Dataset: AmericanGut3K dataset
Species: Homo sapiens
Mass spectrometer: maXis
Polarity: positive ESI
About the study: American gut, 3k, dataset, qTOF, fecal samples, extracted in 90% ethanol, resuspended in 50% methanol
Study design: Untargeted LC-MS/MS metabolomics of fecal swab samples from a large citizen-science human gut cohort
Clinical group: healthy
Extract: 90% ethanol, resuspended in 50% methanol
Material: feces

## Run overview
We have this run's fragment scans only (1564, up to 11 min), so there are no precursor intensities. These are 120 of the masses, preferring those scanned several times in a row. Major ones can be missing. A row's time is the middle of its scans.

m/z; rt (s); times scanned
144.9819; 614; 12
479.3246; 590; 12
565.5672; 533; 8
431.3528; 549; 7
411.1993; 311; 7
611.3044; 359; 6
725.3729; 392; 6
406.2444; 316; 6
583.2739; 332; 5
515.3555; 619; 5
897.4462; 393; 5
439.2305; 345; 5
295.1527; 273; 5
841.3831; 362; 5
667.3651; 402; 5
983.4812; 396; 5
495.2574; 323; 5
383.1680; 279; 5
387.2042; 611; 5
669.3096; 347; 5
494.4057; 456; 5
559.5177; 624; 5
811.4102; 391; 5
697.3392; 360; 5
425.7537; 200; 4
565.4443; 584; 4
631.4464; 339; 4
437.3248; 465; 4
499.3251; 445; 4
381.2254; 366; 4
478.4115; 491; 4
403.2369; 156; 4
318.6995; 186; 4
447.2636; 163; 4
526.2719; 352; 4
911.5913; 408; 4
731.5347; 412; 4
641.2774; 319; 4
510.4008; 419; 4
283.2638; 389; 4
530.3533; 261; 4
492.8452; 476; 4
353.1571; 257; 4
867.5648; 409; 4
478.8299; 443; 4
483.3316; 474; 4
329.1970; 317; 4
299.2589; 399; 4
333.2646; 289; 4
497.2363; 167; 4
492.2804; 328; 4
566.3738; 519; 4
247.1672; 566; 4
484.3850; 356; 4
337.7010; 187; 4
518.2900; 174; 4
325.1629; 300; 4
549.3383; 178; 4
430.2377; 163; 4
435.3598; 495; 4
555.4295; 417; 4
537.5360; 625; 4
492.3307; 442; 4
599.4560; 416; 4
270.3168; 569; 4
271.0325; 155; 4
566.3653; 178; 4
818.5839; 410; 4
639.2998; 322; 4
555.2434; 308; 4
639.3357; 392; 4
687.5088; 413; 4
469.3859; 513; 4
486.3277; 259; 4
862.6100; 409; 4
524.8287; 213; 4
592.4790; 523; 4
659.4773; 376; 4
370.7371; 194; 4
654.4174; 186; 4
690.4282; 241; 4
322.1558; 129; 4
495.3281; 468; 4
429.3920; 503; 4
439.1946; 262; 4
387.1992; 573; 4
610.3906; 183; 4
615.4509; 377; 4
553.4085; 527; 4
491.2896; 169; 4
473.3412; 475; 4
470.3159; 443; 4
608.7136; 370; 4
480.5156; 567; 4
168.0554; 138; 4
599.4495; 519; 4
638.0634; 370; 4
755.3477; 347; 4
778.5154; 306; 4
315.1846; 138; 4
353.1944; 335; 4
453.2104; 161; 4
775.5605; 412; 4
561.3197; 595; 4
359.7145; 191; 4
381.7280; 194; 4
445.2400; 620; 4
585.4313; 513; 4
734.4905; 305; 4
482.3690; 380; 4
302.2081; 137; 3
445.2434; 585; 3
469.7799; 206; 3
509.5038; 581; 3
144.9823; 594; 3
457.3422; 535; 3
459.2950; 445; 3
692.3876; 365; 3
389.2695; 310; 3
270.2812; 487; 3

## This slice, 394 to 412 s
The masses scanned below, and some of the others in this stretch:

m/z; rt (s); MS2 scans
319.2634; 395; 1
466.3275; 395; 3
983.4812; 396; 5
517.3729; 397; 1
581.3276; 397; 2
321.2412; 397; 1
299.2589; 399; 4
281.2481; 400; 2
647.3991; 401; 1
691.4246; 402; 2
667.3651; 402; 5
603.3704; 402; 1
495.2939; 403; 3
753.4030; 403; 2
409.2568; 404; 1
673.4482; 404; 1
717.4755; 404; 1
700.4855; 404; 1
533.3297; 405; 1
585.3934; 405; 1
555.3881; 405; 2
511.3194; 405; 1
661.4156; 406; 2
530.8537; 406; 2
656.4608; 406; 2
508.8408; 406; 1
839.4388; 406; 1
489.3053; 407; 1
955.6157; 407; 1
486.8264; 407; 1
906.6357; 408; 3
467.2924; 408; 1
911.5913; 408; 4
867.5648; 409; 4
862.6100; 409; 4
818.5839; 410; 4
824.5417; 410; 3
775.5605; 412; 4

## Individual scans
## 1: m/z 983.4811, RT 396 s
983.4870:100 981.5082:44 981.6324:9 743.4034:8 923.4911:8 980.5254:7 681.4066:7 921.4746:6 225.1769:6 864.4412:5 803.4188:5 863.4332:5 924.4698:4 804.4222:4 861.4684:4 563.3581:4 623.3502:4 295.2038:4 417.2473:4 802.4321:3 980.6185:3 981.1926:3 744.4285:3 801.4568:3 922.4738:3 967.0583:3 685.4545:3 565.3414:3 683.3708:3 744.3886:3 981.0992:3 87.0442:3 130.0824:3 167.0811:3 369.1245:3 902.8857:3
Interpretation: Precursor loses C6H12O6 to 803.4188. Best ion formula, uncertain: C47H76NaO20+.

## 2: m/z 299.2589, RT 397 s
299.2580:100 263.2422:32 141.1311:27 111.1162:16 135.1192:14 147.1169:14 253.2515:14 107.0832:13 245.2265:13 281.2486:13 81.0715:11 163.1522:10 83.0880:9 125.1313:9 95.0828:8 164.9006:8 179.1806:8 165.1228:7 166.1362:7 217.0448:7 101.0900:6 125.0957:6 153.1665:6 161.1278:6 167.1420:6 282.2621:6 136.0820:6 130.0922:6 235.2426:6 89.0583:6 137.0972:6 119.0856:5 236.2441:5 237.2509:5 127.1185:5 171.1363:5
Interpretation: Precursor loses H2O to 281.2486, 3 H2O to 245.2265, CH2O2 + H2O to 235.2426. Peaks explained: 253.2515 C17H33O+, 147.1169 C11H15+, 111.1162 C8H15+. The ion is C18H35O3+.

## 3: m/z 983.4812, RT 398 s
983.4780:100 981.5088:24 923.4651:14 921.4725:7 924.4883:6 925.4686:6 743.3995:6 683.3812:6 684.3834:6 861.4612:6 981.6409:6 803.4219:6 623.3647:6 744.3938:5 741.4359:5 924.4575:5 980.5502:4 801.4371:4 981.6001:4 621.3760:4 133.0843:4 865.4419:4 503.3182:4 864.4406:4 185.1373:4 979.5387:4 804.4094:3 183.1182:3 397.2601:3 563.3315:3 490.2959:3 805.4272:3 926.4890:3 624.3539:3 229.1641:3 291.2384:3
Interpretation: Best ion formula, uncertain: C47H76NaO20+. This scan alone may not settle the call. Estimated probability 0.82.

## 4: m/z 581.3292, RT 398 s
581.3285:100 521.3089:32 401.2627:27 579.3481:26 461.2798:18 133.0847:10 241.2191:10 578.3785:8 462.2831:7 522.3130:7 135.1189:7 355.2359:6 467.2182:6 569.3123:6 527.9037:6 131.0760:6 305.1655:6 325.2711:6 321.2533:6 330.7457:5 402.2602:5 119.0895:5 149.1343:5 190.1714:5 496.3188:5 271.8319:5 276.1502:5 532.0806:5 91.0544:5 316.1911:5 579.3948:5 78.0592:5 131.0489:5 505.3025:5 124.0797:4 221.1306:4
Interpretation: Precursor loses C2H4O2 to 521.3089, C6H12O6 to 401.2627. Best ion formula, uncertain: C31H49O10+. This scan alone may not settle the call.

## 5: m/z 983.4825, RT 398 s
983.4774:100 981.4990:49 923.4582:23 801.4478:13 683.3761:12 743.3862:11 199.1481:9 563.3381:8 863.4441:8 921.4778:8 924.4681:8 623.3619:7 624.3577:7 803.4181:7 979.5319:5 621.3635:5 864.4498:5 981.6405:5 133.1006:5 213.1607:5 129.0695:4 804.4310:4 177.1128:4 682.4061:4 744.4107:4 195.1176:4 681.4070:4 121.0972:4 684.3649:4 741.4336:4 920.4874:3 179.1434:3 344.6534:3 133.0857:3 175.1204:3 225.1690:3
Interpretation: Precursor loses C2H4O2 to 923.4582, C6H12O6 to 803.4181. Fragment formulas: 921.4778 C46H74NaO17+, 863.4441 C45H67O16+, 683.3761 C37H56NaO10+, 199.1481 C15H19+. Best ion formula, uncertain: C47H76NaO20+. Estimated probability 0.68.

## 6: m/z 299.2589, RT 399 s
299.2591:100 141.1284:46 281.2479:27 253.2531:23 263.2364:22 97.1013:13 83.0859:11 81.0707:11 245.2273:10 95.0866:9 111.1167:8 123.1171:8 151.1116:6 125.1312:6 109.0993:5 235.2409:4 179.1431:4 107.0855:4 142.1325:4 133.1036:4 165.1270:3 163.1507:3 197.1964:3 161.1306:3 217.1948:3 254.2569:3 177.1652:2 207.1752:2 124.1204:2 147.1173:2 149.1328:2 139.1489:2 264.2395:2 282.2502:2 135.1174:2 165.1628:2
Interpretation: Precursor loses H2O to 281.2479, 2 H2O to 263.2364, CH2O2 to 253.2531, 3 H2O to 245.2273. Peaks explained: 281.2479 C18H33O2+, 263.2364 C18H31O+, 253.2531 C17H33O+, 97.1013 C7H13+, 83.0859 C6H11+, 81.0707 C6H9+. Likely formula C18H34O3 ([M+H]+, ion C18H35O3+). Estimated probability 0.88.
Candidates for C18H34O3 [M+H]+, with the chance of each: 10-Oxooctadecanoic acid, CCCCCCCCC(=O)CCCCCCCCC(=O)O, p=26%; FA 18:1+1O, CCCCCCCCC1OC1CCCCCCCC(=O)O, p=5%; something else, p=69%

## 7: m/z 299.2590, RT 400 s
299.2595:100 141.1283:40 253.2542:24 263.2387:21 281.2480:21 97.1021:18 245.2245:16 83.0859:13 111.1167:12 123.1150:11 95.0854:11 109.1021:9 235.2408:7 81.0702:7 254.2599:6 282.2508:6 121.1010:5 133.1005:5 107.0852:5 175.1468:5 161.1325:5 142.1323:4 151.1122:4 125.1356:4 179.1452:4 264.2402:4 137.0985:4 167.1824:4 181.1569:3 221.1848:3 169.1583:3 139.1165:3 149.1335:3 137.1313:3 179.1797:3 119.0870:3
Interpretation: Precursor loses H2O to 281.2480, 2 H2O to 263.2387, CH2O2 to 253.2542. Fragments: 281.2480 C18H33O2+, 245.2245 C18H29+, 111.1167 C8H15+, 83.0859 C6H11+. Likely formula C18H34O3 ([M+H]+, ion C18H35O3+).

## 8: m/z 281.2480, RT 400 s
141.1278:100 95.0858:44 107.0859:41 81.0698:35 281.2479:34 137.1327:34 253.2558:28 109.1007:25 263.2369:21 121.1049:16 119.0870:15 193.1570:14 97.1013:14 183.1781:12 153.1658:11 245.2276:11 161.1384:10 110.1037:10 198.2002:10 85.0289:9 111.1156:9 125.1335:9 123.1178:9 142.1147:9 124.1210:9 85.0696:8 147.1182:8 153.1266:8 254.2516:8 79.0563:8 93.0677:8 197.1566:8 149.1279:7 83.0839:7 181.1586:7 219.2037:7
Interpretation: Appears at about the same time as scan 6, and the two masses fit one molecule, C18H34O3, as [M+H]+ there and [M+H-H2O]+ here. That would make the ion C18H33O2+.

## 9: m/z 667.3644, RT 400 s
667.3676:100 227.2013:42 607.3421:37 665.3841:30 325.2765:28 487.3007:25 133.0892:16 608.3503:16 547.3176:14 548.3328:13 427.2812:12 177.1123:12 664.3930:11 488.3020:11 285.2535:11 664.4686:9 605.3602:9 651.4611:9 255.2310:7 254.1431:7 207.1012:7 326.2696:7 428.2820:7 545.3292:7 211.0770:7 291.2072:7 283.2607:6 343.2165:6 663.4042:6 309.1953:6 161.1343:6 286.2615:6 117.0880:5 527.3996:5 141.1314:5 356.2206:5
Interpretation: Precursor loses C2H4O2 to 607.3421, C6H12O6 to 487.3007. No confident formula. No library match.

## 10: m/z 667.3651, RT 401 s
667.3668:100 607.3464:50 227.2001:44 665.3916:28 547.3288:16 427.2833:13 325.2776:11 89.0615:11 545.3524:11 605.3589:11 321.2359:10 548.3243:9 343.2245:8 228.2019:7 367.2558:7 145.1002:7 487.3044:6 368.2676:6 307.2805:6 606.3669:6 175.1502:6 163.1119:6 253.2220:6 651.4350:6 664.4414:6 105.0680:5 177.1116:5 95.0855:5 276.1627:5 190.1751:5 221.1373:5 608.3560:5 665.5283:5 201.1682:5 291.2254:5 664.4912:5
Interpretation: Low-mass fragments fit 163.1119 C11H15O+, 145.1002 C11H13+, 95.0855 C7H11+. No confident formula. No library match.

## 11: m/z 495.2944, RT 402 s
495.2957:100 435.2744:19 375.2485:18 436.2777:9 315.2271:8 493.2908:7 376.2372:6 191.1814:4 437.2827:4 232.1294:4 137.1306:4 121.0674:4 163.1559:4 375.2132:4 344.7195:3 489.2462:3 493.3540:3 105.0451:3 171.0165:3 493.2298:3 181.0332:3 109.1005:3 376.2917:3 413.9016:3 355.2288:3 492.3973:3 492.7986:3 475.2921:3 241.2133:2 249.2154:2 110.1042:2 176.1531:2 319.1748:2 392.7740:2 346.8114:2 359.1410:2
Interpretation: Precursor loses C2H4O2 to 435.2744. Low-mass fragments fit 163.1559 C6H19N4O+, 109.1005 C8H13+. No confident formula. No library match.

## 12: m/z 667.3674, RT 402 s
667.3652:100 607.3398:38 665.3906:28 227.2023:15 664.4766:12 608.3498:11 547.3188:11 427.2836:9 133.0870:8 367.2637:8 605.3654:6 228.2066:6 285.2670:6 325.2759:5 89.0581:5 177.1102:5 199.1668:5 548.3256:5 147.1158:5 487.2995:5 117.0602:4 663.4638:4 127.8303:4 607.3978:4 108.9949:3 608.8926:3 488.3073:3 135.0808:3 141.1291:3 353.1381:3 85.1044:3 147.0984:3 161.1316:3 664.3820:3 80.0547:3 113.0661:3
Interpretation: Low-mass fragments fit 161.1316 C12H17+, 147.1158 C11H15+, 135.0808 C9H11O+. No confident formula. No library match.

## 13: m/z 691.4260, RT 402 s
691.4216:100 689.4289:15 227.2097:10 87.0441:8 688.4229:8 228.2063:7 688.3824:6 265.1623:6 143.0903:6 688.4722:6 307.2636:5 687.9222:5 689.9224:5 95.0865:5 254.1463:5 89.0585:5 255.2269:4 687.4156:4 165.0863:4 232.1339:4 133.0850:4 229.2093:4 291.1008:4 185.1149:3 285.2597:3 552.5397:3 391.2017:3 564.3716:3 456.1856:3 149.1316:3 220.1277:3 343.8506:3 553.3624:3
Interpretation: Best ion formula, uncertain: C33H64NaO13+. Another ion of the same compound would help confirm this.

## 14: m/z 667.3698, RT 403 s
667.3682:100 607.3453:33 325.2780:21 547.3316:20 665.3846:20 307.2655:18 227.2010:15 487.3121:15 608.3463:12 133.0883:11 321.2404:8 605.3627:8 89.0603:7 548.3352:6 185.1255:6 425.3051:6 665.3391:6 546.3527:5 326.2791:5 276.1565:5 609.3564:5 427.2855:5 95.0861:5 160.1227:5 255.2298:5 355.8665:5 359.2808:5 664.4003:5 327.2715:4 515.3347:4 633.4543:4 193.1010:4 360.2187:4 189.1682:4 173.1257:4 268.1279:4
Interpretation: Precursor loses C2H4O2 to 607.3453. Low-mass fragments fit 95.0861 C7H11+, 89.0603 C4H9O2+. Often a marker: 89.0603 (polyethylene glycol unit); isomers are possible. No confident formula. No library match.

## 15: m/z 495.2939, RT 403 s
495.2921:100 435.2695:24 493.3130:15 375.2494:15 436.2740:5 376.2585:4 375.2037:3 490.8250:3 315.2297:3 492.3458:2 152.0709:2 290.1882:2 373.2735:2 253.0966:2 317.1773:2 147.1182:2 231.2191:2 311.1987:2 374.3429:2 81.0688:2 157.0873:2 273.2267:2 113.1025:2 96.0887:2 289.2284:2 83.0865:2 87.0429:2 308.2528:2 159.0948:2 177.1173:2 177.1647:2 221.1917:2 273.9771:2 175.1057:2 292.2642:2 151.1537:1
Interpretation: Precursor loses C6H12O6 to 315.2297. Best ion formula, uncertain: C25H44NaO8+. This scan alone may not settle the call. Estimated probability 0.78.

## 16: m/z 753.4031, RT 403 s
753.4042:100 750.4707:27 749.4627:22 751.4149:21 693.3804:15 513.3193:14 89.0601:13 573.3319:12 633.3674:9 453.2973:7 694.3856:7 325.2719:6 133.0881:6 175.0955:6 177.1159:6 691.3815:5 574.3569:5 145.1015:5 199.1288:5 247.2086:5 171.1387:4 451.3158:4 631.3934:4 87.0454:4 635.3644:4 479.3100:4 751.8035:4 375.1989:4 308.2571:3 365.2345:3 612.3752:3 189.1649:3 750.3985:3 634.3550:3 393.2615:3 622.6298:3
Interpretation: Precursor loses C2H4O2 to 693.3804. Low-mass fragments fit 145.1015 C11H13+, 89.0601 C4H9O2+. Often a marker: 89.0601 (polyethylene glycol unit); isomers are possible. No confident formula. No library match.

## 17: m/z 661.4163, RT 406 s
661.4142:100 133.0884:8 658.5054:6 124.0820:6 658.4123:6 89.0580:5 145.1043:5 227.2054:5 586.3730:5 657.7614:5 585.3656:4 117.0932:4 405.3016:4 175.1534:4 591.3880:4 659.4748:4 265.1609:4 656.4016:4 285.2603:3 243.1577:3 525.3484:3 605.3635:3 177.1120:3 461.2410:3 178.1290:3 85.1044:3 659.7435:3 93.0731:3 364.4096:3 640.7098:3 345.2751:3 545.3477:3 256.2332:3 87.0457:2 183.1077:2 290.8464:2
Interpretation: Best ion formula, uncertain: C34H61O12+. This scan alone may not settle the call.

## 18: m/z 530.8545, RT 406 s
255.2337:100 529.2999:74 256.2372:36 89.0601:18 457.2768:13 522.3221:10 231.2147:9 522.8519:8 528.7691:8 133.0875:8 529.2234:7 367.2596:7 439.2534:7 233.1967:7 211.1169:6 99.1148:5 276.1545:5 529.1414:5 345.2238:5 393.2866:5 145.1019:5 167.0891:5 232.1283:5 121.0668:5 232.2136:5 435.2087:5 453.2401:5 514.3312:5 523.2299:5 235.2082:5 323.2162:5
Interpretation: Low-mass fragments fit 145.1019 C11H13+, 89.0601 C4H9O2+. Often a marker: 89.0601 (polyethylene glycol unit); isomers are possible. No confident formula. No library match.

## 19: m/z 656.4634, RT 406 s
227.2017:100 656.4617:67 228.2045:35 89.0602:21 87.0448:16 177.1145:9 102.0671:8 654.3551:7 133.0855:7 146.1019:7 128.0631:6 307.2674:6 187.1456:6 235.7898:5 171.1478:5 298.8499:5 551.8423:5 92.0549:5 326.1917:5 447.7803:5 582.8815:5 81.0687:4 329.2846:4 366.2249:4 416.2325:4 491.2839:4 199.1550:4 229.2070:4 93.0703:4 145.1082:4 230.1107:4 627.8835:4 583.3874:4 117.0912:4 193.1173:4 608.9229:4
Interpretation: Low-mass fragments fit 89.0602 C4H9O2+, 87.0448 C4H7O2+. Often a marker: 89.0602 (polyethylene glycol unit); isomers are possible. No confident formula. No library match.

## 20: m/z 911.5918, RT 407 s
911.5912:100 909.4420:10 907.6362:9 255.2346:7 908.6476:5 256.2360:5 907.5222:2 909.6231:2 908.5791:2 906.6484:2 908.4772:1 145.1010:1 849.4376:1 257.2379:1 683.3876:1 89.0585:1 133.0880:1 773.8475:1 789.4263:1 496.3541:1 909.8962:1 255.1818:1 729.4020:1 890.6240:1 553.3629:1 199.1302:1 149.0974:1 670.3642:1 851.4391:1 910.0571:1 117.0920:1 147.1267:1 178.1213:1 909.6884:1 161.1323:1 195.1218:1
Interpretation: The ion is C44H88NaO17+. Another ion of the same compound would help confirm this.

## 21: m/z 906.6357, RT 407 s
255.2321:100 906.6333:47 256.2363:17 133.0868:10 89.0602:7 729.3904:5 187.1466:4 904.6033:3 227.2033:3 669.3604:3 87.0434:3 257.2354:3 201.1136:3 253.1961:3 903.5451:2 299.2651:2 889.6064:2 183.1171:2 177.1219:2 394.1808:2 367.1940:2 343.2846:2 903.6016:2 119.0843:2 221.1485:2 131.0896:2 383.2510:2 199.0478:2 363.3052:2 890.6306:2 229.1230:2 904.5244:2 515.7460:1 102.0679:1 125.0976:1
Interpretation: Assigned ions: 255.2321 C16H31O2+, 89.0602 C4H9O2+. Likely CCCCCCCCCCCCCC(=O)OCCOCCOCCOCCOCCOCCOCCOCCOCCOCCOCCOCCOCCOCCOCCO or a close isomer (C44H88O17, [M+NH4]+). Estimated probability 0.75.

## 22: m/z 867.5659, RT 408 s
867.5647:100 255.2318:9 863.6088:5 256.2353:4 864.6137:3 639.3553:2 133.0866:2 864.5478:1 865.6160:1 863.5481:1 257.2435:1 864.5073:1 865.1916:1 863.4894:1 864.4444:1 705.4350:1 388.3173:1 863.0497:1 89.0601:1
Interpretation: Best ion formula, uncertain: C42H84NaO16+. Another ion of the same compound would help confirm this.

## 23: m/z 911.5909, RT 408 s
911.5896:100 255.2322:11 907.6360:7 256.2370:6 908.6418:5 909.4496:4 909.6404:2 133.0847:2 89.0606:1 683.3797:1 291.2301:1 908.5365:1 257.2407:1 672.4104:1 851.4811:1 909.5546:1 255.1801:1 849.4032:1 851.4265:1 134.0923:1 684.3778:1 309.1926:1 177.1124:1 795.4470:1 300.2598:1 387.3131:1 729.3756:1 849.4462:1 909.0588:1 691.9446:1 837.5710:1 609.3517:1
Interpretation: Appears at about the same time as scan 21, and together they fit one molecule, C44H88O17, as [M+NH4]+ there and [M+Na]+ here. Fragment formulas: 683.3797 C30H60NaO15+, 255.2322 C16H31O2+, 177.1124 C8H17O4+. Likely CCCCCCCCCCCCCC(=O)OCCOCCOCCOCCOCCOCCOCCOCCOCCOCCOCCOCCOCCOCCOCCO or a close isomer (C44H88O17, [M+Na]+).

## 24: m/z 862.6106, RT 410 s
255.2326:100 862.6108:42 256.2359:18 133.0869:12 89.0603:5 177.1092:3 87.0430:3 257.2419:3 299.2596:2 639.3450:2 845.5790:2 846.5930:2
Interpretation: Fragment formulas: 255.2326 C16H31O2+, 89.0603 C4H9O2+. Likely CCCCCCCCCCCCCC(=O)OCCOCCOCCOCCOCCOCCOCCOCCOCCOCCOCCOCCOCCOCCO or a close isomer (C42H84O16, [M+NH4]+). Estimated probability 0.78.

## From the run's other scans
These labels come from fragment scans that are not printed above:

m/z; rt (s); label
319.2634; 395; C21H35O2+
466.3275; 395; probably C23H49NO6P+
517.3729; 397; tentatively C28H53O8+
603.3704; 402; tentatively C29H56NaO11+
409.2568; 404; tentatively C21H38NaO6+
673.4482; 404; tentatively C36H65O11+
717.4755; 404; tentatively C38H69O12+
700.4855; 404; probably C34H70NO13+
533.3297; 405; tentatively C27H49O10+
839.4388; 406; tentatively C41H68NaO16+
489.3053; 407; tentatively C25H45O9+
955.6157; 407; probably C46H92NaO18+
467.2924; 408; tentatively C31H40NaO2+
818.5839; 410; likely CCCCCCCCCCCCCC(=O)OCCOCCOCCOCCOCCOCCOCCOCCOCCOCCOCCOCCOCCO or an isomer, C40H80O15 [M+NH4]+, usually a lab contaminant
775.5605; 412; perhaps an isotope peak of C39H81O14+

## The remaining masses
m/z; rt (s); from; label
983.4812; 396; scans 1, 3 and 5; tentatively C47H76NaO20+
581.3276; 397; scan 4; tentatively C31H49O10+
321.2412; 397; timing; probably [M+Na]+ of the molecule that gives 299.2589 (C18H34O3)
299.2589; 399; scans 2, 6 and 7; probably C18H34O3 [M+H]+
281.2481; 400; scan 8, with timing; probably [M+H-H2O]+ of the molecule that gives 299.2589 (C18H34O3)
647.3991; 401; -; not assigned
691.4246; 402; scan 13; tentatively C33H64NaO13+
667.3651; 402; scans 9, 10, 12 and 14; not assigned
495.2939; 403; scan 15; tentatively C25H44NaO8+
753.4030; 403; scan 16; not assigned
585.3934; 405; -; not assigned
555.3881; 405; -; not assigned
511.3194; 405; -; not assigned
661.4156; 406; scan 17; tentatively C34H61O12+
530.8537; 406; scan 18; not assigned
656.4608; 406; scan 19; not assigned
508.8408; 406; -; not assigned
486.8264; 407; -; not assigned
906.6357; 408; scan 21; likely CCCCCCCCCCCCCC(=O)OCCOCCOCCOCCOCCOCCOCCOCCOCCOCCOCCOCCOCCOCCOCCO or an isomer, C44H88O17 [M+NH4]+, usually a lab contaminant
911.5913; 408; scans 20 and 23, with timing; probably [M+Na]+ of the molecule that gives 906.6357 (C44H88O17), usually a lab contaminant
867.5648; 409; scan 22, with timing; probably [M+Na]+ of the molecule that gives 862.6100 (C42H84O16), usually a lab contaminant
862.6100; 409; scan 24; likely CCCCCCCCCCCCCC(=O)OCCOCCOCCOCCOCCOCCOCCOCCOCCOCCOCCOCCOCCOCCO or an isomer, C42H84O16 [M+NH4]+, usually a lab contaminant
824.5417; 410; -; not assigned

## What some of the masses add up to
- At 399 s, 3 masses probably come from one molecule, C18H34O3: 299.2589 [M+H]+, 321.2412 [M+Na]+ and 281.2481 [M+H-H2O]+.
- At 408 s, 2 masses probably come from one molecule, likely CCCCCCCCCCCCCC(=O)OCCOCCOCCOCCOCCOCCOCCOCCOCCOCCOCCOCCOCCOCCOCCO or an isomer (C44H88O17), usually a lab contaminant: 906.6357 [M+NH4]+ and 911.5913 [M+Na]+.
- At 409 s, 2 masses probably come from one molecule, likely CCCCCCCCCCCCCC(=O)OCCOCCOCCOCCOCCOCCOCCOCCOCCOCCOCCOCCOCCOCCO or an isomer (C42H84O16), usually a lab contaminant: 862.6100 [M+NH4]+ and 867.5648 [M+Na]+.